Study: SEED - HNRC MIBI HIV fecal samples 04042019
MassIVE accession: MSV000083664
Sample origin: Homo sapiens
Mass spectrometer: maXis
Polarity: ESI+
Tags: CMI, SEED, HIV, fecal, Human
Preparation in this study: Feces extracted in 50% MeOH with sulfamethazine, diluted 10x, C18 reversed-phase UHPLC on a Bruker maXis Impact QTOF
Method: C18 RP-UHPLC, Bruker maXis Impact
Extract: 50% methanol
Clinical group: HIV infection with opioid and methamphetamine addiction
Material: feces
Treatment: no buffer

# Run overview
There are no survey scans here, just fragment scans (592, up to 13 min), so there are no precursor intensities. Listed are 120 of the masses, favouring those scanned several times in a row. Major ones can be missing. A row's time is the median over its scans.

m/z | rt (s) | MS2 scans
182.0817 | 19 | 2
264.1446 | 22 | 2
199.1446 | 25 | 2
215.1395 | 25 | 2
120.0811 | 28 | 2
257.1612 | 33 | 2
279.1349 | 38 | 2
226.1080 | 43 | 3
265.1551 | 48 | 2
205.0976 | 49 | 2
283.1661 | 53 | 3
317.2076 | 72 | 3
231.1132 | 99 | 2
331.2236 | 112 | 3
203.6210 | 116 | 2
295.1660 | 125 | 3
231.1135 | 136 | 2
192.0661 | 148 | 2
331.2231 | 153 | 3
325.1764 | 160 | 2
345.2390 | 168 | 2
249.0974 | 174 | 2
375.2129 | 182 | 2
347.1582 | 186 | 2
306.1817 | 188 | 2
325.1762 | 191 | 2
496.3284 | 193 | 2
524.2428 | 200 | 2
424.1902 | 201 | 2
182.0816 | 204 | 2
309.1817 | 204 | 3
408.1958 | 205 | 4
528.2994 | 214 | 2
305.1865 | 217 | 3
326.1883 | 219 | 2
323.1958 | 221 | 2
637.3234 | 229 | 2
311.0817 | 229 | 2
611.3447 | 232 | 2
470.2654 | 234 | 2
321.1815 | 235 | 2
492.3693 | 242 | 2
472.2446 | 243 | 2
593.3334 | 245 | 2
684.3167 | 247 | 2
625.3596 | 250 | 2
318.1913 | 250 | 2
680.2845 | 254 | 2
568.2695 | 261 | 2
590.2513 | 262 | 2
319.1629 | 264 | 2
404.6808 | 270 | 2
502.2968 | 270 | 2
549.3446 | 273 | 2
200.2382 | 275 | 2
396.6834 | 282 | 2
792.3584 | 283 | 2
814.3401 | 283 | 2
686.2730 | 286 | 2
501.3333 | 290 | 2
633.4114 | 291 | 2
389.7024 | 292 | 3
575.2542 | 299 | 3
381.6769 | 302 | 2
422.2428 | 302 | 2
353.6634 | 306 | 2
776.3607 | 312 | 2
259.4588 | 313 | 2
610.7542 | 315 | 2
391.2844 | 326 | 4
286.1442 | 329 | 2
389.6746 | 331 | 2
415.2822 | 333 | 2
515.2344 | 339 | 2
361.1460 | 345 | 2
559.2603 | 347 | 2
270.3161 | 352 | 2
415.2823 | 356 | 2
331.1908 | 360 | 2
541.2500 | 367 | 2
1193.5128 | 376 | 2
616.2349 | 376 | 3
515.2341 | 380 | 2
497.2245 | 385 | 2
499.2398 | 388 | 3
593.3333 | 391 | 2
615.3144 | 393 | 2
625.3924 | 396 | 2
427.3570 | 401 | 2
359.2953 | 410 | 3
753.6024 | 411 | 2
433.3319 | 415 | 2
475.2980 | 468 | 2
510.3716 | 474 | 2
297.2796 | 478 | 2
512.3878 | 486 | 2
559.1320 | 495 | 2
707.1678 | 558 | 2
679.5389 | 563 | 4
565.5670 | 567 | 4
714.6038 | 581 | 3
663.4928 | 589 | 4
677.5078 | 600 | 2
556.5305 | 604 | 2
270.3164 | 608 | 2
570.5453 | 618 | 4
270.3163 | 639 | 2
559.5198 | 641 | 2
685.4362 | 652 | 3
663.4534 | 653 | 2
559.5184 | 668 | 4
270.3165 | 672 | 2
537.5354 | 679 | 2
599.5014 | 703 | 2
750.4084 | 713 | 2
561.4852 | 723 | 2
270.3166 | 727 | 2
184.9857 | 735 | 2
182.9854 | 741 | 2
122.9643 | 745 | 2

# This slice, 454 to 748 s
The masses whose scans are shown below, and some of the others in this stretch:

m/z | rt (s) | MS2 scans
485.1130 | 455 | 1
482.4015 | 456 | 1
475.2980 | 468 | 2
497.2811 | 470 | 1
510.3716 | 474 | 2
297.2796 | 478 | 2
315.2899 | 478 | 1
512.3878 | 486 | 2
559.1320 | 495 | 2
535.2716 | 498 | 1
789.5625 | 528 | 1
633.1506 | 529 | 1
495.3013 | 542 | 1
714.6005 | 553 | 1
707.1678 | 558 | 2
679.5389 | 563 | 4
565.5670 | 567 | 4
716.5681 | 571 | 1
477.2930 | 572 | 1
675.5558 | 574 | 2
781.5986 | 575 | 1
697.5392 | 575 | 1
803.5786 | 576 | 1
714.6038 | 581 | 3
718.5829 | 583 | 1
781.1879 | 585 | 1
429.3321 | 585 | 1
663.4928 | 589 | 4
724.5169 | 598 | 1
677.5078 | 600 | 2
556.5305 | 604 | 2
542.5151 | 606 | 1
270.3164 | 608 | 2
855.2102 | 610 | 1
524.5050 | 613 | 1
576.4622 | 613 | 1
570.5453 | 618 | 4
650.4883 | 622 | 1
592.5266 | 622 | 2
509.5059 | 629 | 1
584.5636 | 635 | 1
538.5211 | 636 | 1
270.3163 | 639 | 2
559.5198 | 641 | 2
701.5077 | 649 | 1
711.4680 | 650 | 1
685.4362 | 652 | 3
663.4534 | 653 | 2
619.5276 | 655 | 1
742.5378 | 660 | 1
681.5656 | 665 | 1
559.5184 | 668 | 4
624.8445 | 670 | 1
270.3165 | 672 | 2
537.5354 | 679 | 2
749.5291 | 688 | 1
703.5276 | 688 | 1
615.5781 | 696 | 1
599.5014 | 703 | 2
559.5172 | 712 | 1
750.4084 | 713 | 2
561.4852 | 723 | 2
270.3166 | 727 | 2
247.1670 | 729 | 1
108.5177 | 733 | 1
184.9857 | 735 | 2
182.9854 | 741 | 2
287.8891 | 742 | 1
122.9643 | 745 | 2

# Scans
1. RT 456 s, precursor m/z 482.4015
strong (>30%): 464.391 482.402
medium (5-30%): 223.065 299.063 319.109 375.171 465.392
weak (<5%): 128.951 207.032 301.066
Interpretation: Mass differences fit H2O to 464.391. Tentative formulas, best first: C32H52NO2+ 0.71. Top candidate: [M+H]+ of C32H51NO2.

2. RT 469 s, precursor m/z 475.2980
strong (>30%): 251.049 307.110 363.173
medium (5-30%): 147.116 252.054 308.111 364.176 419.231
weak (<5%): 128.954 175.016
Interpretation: C28H44O4P+; most likely C28H43O4P as [M+H]+. No structure assigned. (p = 0.90). Likely class: Organic phosphoric acids and derivatives.
Peak formulas, by exact mass: 363.173 = C20H28O4P+; 307.110 = C16H20O4P+; 175.016 = C6H8O4P+; 147.116 = C11H15+

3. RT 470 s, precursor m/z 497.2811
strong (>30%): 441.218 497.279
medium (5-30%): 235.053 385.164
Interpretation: Appears at about the same time as scan 2, and together they fit one molecule, C28H43O4P, as [M+H]+ there and [M+Na]+ here. That would make the ion C28H43NaO4P+.
Peak formulas, by exact mass: 497.279 = C28H43NaO4P+ precursor; 441.218 = C24H35NaO4P+ (loss of C4H8)

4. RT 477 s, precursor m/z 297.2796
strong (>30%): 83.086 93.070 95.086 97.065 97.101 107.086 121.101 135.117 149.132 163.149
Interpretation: C19H37O2+; most likely C19H36O2 as [M+H]+. No structure assigned. (p = 0.83). Likely class: Fatty Acyls.
Peak formulas, by exact mass: 163.149 = C12H19+; 149.132 = C11H17+; 135.117 = C10H15+; 121.101 = C9H13+; 107.086 = C8H11+; 97.101 = C7H13+; 97.065 = C6H9O+; 95.086 = C7H11+; 93.070 = C7H9+; 83.086 = C6H11+

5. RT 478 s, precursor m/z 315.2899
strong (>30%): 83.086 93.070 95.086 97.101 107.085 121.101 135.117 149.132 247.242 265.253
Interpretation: C19H39O3+; most likely C19H38O3 as [M+H]+. No structure assigned. (p = 0.98). Likely class: Fatty Acyls.
Peak formulas, by exact mass: 265.253 = C18H33O+; 247.242 = C18H31+; 149.132 = C11H17+; 135.117 = C10H15+; 121.101 = C9H13+; 107.085 = C8H11+; 97.101 = C7H13+; 95.086 = C7H11+; 93.070 = C7H9+; 83.086 = C6H11+

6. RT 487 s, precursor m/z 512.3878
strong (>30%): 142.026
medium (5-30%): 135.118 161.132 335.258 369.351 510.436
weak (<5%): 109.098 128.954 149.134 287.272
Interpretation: C29H55NO4P+; most likely C29H54NO4P as [M+H]+. No structure assigned. (p = 0.80). Likely class: Steroids and steroid derivatives.
Peak formulas, by exact mass: 369.351 = C27H45+; 287.272 = C21H35+; 161.132 = C12H17+; 149.134 = C11H17+; 142.026 = C2H9NO4P+; 135.118 = C10H15+
Structure candidates for C29H54NO4P [M+H]+, most likely first: CC(C)CCCC(C)C1CCC2C3CCC4CC(OP(=O)(O)OCCN)CCC4(C)C3CCC12C (in silico) 0.16; other 0.84

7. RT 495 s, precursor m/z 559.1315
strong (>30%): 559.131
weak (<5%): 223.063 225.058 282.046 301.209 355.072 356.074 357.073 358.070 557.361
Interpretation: Likely siloxane background ion. A better scan would help confirm this. (p = 0.93)

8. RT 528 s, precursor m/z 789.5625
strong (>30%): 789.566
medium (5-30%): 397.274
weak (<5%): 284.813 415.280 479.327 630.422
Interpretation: C48H78NaO7+; most likely C48H78O7 as [M+Na]+. No structure assigned. (p = 0.74). Likely class: Steroids and steroid derivatives. A better scan would help confirm this.
Peak formulas, by exact mass: 789.566 = C48H78NaO7+ precursor; 415.280 = C24H40NaO4+; 397.274 = C26H37O3+
Structure candidates for C48H78O7 [M+Na]+, most likely first: CC(CCC(=O)O)C1CCC2C3C(O)CC4CC(OC(=O)CCC(C)C5CCC6C7CCC8CC(O)CCC8(C)C7CC(O)C56C)CCC4(C)C3CCC12C 0.21; CC(CCC(=O)OC1CCC2(C)C(C1)CC(O)C1C2CCC2(C)C(C(C)CCC(=O)O)CCC12)C1CCC2C3C(O)CC4CC(O)CCC4(C)C3CCC12C 0.09; CC(CCC(=O)OC1CC2CC(O)CCC2(C)C2CCC3(C)C(C(C)CCC(=O)O)CCC3C12)C1CCC2C3C(O)CC4CC(O)CCC4(C)C3CCC12C 0.05; CC(CCC(=O)OC(=O)CCC(C)C1CCC2C3C(O)CC4CC(O)CCC4(C)C3CCC12C)C1CCC2C3C(O)CC4CC(O)CCC4(C)C3CCC12C 0.03; CC(CCC(=O)OC1CCC2(C)C(CCC3C2CC(O)C2(C)C(C(C)CCC(=O)O)CCC32)C1)C1CCC2C3CCC4CC(O)CCC4(C)C3CC(O)C12C 0.03; other 0.59

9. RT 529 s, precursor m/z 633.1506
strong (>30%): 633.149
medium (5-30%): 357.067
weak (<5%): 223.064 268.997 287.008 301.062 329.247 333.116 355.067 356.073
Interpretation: Likely siloxane background ion. A better scan would help confirm this. (p = 0.93)

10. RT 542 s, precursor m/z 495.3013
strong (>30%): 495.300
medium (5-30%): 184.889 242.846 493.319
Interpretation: Best ion formula, uncertain: C33H39N2O2+.

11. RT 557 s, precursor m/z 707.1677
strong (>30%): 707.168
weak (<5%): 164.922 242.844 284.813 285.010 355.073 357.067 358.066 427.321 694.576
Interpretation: Likely siloxane background ion. A better scan would help confirm this. (p = 0.93)

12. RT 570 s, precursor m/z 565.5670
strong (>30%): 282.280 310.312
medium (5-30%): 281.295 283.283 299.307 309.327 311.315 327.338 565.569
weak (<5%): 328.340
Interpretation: [M+H]+ of C36H72N2O2; probably N-[2-(hexadecanoylamino)ethyl]octadecanamide, CCCCCCCCCCCCCCCCCC(=O)NCCNC(=O)CCCCCCCCCCCCCCC or a near isomer. (p = 0.73). Likely class: Fatty Acyls.
Peak formulas, by exact mass: 565.569 = C36H73N2O2+ precursor; 327.338 = C20H43N2O+; 310.312 = C20H40NO+; 309.327 = C20H41N2+; 299.307 = C18H39N2O+; 282.280 = C18H36NO+; 281.295 = C18H37N2+

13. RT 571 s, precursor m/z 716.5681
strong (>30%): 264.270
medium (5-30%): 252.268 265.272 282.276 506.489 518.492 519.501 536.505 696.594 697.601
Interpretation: Probably HexCer 34:1;O3, C40H77NO9, as [M+H]+. (p = 0.70).
Peak formulas, by exact mass: 536.505 = C34H66NO3+; 518.492 = C34H64NO2+; 264.270 = C18H34N+; 252.268 = C17H34N+

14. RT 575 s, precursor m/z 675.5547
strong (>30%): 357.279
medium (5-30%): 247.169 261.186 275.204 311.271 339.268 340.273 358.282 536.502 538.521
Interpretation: C42H75O6+; most likely C42H74O6 as [M+H]+. No structure assigned. A better scan would help confirm this. (p = 0.78).
Peak formulas, by exact mass: 357.279 = C24H37O2+; 339.268 = C24H35O+; 261.186 = C17H25O2+; 247.169 = C16H23O2+
Structure candidates for C42H74O6 [M+H]+, most likely first: CCCCCCC(O)CCCCCCCCCCC(=O)OC1CCC2(C)C(C1)CC(O)C1C2CCC2(C)C(C(C)CCC(=O)O)CCC12 (in silico) 0.11; CCCCCCCCCCCCCCCCCC(=O)OC1CCC2(C)C(C1)CC(O)C1C2CC(O)C2(C)C(C(C)CCC(=O)O)CCC12 0.04; other 0.85

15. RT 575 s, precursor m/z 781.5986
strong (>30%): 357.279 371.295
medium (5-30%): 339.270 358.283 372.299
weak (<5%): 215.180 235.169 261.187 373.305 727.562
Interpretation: C49H81O7+; most likely C49H80O7 as [M+H]+. No structure assigned. (p = 0.74). Likely class: Steroids and steroid derivatives.
Peak formulas, by exact mass: 371.295 = C25H39O2+; 357.279 = C24H37O2+; 235.169 = C15H23O2+
Structure candidates for C49H80O7 [M+H]+, most likely first: COC(=O)CCC(C)C1CCC2C3C(O)CC4CC(OC(=O)CCC(C)C5CCC6C7C(O)CC8CC(O)CCC8(C)C7CCC56C)CCC4(C)C3CCC12C (in silico) 0.07; CCCC(C)C1CCC2C3C(C(=O)OC4CCC5(C)C(CCC6C5CC(O)C5(C)C(C(C)CCC(=O)O)CCC65)C4)CC4CC(O)CCC4(C)C3CC(O)C12C 0.04; CC(CCC(=O)OC1CCC2(C)C(C1)CC(O)C1C2CCC2(C)C1CCC2(C)C(C)CCC(=O)O)C1CCC2C3C(O)CC4CC(O)CCC4(C)C3CCC12C 0.03; other 0.86

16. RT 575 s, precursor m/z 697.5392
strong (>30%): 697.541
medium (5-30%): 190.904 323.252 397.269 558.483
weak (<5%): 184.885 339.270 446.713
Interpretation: Elutes with scan 14, and the two masses fit one molecule, C42H74O6, as [M+H]+ there and [M+Na]+ here. Going by this scan only: Best ion formula, uncertain: C44H73O6+. A better scan would help confirm this.

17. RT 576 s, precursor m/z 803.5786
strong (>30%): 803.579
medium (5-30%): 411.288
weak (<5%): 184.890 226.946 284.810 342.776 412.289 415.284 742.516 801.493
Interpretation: Comes out with scan 15, and together they fit one molecule, C49H80O7, as [M+H]+ there and [M+Na]+ here. That would make the ion C49H80NaO7+.
Peak formulas, by exact mass: 803.579 = C49H80NaO7+ precursor; 411.288 = C25H40NaO3+

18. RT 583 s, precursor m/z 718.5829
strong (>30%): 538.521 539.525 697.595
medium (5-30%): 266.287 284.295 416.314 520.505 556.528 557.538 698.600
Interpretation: A weak lead: HexCer 34:0;O3, C40H79NO9, [M+H]+. A better scan would help confirm this. (p = 0.53).
Peak formulas, by exact mass: 556.528 = C34H70NO4+; 538.521 = C34H68NO3+; 284.295 = C18H38NO+

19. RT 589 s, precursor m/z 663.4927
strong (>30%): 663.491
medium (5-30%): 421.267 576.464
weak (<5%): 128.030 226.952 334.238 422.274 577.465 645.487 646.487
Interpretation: C36H68N2NaO7+; most likely C36H68N2O7 as [M+Na]+. No structure assigned. (p = 0.92). Likely class: Carboxylic acids and derivatives. A better scan would help confirm this.
Peak formulas, by exact mass: 663.491 = C36H68N2NaO7+ precursor; 646.487 = C36H67N2NaO6+•; 576.464 = C35H62NO5+; 421.267 = C21H38N2NaO5+; 334.238 = C20H32NO3+
Structure candidates for C36H68N2O7 [M+Na]+, most likely first: CC(C)CCCCCCCCCCCC(=O)OC(CCCCCCCCCCC(C)C)CC(=O)NCC(=O)NC(CO)C(=O)O 0.28; NAGlySer 15:0/16:0, CCCCCCCCCCCCCCC(=O)OC(CCCCCCCC)CCCCCCC(=O)NCC(=O)NC(CO)C(=O)O 0.13; Topostin D (D640), CCCCCCCCCCCCCC(CC(=O)NCC(=O)NC(CO)C(=O)O)OC(=O)CCCCCCCCCCCC(C)C 0.10; other 0.49

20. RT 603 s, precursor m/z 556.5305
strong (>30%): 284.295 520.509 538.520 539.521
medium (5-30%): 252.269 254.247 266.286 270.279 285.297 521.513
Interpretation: Probably Cer 34:0;O3, C34H69NO4, as [M+H]+. (p = 0.84).
Peak formulas, by exact mass: 538.520 = C34H68NO3+ (loss of H2O); 520.509 = C34H66NO2+ (loss of 2 H2O); 284.295 = C18H38NO+; 270.279 = C17H36NO+; 254.247 = C16H32NO+; 252.269 = C17H34N+

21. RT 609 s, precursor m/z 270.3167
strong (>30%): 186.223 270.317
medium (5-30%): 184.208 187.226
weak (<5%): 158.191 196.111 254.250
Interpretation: The ion is C18H40N+. A better scan would help confirm this. (p = 0.90).
Peak formulas, by exact mass: 270.317 = C18H40N+ precursor; 186.223 = C12H28N+ (loss of C6H12); 158.191 = C10H24N+

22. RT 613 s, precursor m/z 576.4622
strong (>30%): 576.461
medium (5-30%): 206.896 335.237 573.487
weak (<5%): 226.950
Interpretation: Best ion formula, uncertain: C35H62NO5+. A better scan would help confirm this.

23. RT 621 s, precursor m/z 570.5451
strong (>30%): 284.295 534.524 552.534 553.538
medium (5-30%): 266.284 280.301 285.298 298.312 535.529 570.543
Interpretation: A weak lead: Cer 35:0;O3, C35H71NO4, [M+H]+. (p = 0.51).
Peak formulas, by exact mass: 570.543 = C35H72NO4+ precursor; 552.534 = C35H70NO3+ (loss of H2O); 534.524 = C35H68NO2+ (loss of 2 H2O); 298.312 = C19H40NO+; 284.295 = C18H38NO+; 280.301 = C19H38N+; 266.284 = C18H36N+

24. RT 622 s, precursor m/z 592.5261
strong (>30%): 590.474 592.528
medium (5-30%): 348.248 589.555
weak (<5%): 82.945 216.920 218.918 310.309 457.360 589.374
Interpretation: Comes out with scan 23, and together they fit one molecule, C35H71NO4, as [M+H]+ there and [M+Na]+ here. So this ion is probably C35H71NNaO4+.

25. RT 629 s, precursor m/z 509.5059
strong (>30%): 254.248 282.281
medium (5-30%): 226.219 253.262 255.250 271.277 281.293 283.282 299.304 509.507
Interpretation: [M+H]+ of C32H64N2O2; a weak lead is N-[2-(tetradecanoylamino)ethyl]hexadecanamide, CCCCCCCCCCCCCCCC(=O)NCCNC(=O)CCCCCCCCCCCCC or something close to it. A better scan would help confirm this. (p = 0.66).
Peak formulas, by exact mass: 509.507 = C32H65N2O2+ precursor; 282.281 = C18H36NO+; 254.248 = C16H32NO+

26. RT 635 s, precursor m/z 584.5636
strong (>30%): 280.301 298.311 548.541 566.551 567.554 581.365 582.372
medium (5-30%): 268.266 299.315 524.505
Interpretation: A weak lead: Cer 36:0;O3, C36H73NO4, [M+H]+. (p = 0.53).
Peak formulas, by exact mass: 566.551 = C36H72NO3+ (loss of H2O); 548.541 = C36H70NO2+ (loss of 2 H2O); 524.505 = C33H66NO3+ (loss of C3H8O); 298.311 = C19H40NO+; 280.301 = C19H38N+

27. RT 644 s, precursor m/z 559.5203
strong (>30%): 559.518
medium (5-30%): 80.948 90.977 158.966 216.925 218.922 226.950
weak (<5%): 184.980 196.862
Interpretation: Likely inorganic or metal-containing ion. (p = 0.80)

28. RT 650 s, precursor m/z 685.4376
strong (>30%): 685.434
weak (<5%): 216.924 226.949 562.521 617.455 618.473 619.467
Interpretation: The ion is C42H63NaO4P+. Another ion of the same compound would help confirm this.

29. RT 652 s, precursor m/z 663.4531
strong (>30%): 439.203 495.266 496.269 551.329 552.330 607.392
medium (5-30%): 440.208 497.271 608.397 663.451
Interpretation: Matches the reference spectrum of Tris(2,4-di-tert-butylphenyl)phosphate. Formula C42H63O4P, ion [M+H]+, structure c1(OP(=O)(Oc2ccc(C(C)(C)C)cc2C(C)(C)C)Oc2ccc(C(C)(C)C)cc2C(C)(C)C)ccc(C(C)(C)C)cc1C(C)(C)C. Class: Organic phosphoric acids and derivatives.
Peak formulas, by exact mass: 663.451 = C42H64O4P+ precursor; 607.392 = C38H56O4P+ (loss of C4H8); 551.329 = C34H48O4P+; 495.266 = C30H40O4P+; 439.203 = C26H32O4P+

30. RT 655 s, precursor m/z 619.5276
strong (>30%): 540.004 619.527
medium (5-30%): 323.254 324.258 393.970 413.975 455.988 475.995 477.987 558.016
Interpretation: Best ion formula, uncertain: C37H72NaO5+. Another ion of the same compound would help confirm this.

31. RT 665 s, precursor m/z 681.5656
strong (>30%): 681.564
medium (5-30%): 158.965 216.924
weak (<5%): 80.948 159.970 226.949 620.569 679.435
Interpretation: Likely inorganic or metal-containing ion. (p = 0.65)

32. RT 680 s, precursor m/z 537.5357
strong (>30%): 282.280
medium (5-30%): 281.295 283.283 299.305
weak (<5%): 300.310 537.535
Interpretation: [M+H]+ of C34H68N2O2; a weak lead is N-[2-(hexadecanoylamino)ethyl]hexadecanamide, CCCCCCCCCCCCCCCC(=O)NCCNC(=O)CCCCCCCCCCCCCCC or something close to it. (p = 0.68). Likely class: Fatty Acyls.
Peak formulas, by exact mass: 537.535 = C34H69N2O2+ precursor; 299.305 = C18H39N2O+; 282.280 = C18H36NO+; 281.295 = C18H37N2+

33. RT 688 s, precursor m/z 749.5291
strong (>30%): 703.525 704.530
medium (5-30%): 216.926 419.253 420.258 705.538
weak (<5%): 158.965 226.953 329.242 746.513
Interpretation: Mass differences fit CO2 to 705.538, CH2O2 to 703.525.

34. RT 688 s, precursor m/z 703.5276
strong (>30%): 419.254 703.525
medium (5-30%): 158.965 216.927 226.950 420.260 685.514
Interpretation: Best ion formula, uncertain: C39H72N2NaO7+. A better scan would help confirm this. (p = 0.69).
Peak formulas, by exact mass: 703.525 = C39H72N2NaO7+ precursor; 685.514 = C39H70N2NaO6+ (loss of H2O); 419.254 = C21H36N2NaO5+

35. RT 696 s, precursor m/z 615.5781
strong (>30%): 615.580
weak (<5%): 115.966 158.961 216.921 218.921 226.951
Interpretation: Likely inorganic or metal-containing ion. (p = 0.65)

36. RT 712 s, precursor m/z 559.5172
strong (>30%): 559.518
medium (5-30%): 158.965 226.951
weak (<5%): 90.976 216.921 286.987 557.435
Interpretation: Likely inorganic or metal-containing ion. (p = 0.80)

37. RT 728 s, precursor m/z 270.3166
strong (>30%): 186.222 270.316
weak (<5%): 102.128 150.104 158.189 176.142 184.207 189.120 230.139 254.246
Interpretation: The ion is C18H40N+. (p = 0.98). Likely class: Organonitrogen compounds. A better scan would help confirm this.
Peak formulas, by exact mass: 270.316 = C18H40N+ precursor; 186.222 = C12H28N+ (loss of C6H12); 102.128 = C6H16N+

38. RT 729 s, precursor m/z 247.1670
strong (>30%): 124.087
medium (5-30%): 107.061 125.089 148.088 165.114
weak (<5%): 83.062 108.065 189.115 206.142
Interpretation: Best ion formula, uncertain: C12H19N6+. (p = 0.74).
Peak formulas, by exact mass: 165.114 = C8H13N4+ (loss of C4H6N2); 148.088 = C8H10N3+ (loss of C4H9N3); 124.087 = C6H10N3+; 107.061 = C6H7N2+

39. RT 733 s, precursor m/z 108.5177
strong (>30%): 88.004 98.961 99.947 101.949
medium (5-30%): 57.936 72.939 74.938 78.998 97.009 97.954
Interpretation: Likely inorganic or metal-containing ion. (p = 0.80)

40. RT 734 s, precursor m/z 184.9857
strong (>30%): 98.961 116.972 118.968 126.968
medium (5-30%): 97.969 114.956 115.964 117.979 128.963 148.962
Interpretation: Likely inorganic or metal-containing ion. (p = 0.80)

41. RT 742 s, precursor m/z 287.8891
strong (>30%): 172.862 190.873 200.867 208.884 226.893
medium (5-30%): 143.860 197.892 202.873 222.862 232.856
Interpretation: Likely inorganic or metal-containing ion. (p = 0.80)

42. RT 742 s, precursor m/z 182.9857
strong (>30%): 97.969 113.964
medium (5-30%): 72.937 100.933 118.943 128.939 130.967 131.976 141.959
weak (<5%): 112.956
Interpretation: Likely inorganic or metal-containing ion. (p = 0.80)

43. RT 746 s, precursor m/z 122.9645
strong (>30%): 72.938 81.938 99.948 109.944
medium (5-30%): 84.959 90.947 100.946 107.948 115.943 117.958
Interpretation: Likely inorganic or metal-containing ion. (p = 0.80)

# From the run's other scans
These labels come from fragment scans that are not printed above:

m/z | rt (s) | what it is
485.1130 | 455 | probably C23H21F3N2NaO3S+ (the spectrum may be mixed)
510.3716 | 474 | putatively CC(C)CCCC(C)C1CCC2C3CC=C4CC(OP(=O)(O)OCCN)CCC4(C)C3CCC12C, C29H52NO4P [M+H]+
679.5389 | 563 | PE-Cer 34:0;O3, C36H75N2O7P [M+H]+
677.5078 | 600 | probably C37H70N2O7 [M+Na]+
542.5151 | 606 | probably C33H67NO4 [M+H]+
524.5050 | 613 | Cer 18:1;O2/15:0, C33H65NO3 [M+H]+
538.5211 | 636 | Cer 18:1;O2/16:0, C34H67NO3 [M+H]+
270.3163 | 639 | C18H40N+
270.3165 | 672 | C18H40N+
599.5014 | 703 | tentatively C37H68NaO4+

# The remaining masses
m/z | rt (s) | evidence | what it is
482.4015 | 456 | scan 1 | not assigned
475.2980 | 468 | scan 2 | probably C28H43O4P [M+H]+
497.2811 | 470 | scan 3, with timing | probably [M+Na]+ of the molecule that gives 475.2980 (C28H43O4P)
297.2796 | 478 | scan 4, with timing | probably [M+H-H2O]+ of the molecule that gives 315.2899 (C19H38O3)
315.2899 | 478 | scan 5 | probably C19H38O3 [M+H]+
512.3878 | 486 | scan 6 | probably C29H54NO4P [M+H]+
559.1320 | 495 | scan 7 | probably a siloxane background ion
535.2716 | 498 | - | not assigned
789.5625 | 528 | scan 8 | probably C48H78O7 [M+Na]+
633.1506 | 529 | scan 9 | probably a siloxane background ion
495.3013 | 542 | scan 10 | tentatively C33H39N2O2+
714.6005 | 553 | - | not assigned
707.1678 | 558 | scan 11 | probably a siloxane background ion
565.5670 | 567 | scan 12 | likely N-[2-(hexadecanoylamino)ethyl]octadecanamide or an isomer, C36H72N2O2 [M+H]+, usually a lab contaminant
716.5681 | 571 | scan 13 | likely HexCer 34:1;O3, C40H77NO9 [M+H]+
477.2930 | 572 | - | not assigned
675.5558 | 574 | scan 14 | probably C42H74O6 [M+H]+
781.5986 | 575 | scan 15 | probably C49H80O7 [M+H]+
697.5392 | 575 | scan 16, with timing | tentatively C44H73O6+, though it may just be [M+Na]+ of the molecule that gives 675.5558 (C42H74O6)
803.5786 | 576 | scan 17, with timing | probably [M+Na]+ of the molecule that gives 781.5986 (C49H80O7)
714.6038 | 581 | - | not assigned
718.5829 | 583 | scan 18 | tentatively HexCer 34:0;O3, C40H79NO9 [M+H]+
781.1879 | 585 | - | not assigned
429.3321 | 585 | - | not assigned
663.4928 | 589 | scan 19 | probably C36H68N2O7 [M+Na]+
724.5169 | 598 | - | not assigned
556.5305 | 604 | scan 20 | likely Cer 34:0;O3, C34H69NO4 [M+H]+
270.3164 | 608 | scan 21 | probably C18H40N+
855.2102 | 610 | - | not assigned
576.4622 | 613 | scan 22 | tentatively C35H62NO5+
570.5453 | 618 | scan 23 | tentatively Cer 35:0;O3, C35H71NO4 [M+H]+
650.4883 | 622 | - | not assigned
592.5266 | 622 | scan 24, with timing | probably [M+Na]+ of the molecule that gives 570.5453 (tentatively Cer 35:0;O3)
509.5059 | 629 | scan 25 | tentatively N-[2-(tetradecanoylamino)ethyl]hexadecanamide or an isomer, C32H64N2O2 [M+H]+, usually a lab contaminant
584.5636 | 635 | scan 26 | tentatively Cer 36:0;O3, C36H73NO4 [M+H]+
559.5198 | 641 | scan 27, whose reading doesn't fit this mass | not assigned
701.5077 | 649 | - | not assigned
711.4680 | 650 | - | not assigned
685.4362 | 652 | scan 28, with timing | probably [M+Na]+ of the molecule that gives 663.4534 (putatively Tris(2,4-di-tert-butylphenyl)phosphate), usually a lab contaminant
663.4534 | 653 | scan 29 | putatively Tris(2,4-di-tert-butylphenyl)phosphate, C42H63O4P [M+H]+, usually a lab contaminant
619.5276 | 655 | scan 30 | tentatively C37H72NaO5+
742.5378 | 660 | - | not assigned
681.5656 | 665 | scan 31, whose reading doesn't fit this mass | not assigned
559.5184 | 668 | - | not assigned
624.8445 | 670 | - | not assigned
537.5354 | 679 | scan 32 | tentatively N-[2-(hexadecanoylamino)ethyl]hexadecanamide or an isomer, C34H68N2O2 [M+H]+, usually a lab contaminant
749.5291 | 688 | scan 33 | not assigned
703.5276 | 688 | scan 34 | tentatively C39H72N2NaO7+
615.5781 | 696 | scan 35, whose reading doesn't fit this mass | not assigned
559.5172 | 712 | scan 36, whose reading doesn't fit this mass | not assigned
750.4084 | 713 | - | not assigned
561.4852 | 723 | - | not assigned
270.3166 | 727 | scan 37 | probably C18H40N+
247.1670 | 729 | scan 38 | tentatively C12H19N6+
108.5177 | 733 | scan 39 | probably an inorganic or metal-containing ion
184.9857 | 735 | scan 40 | probably an inorganic or metal-containing ion
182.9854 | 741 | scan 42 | probably an inorganic or metal-containing ion
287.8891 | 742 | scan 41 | probably an inorganic or metal-containing ion
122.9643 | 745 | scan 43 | probably an inorganic or metal-containing ion

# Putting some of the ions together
- At 468 s, 2 masses probably come from one molecule, C28H43O4P: 475.2980 [M+H]+ and 497.2811 [M+Na]+.
- At 478 s, 2 masses probably come from one molecule, C19H38O3: 315.2899 [M+H]+ and 297.2796 [M+H-H2O]+.
- At 575 s, 2 masses probably come from one molecule, C49H80O7: 781.5986 [M+H]+ and 803.5786 [M+Na]+.
- At 618 s, 2 masses probably come from one molecule, tentatively Cer 35:0;O3 (C35H71NO4): 570.5453 [M+H]+ and 592.5266 [M+Na]+.
- At 653 s, 2 masses probably come from one molecule, putatively Tris(2,4-di-tert-butylphenyl)phosphate (C42H63O4P), usually a lab contaminant: 663.4534 [M+H]+ and 685.4362 [M+Na]+.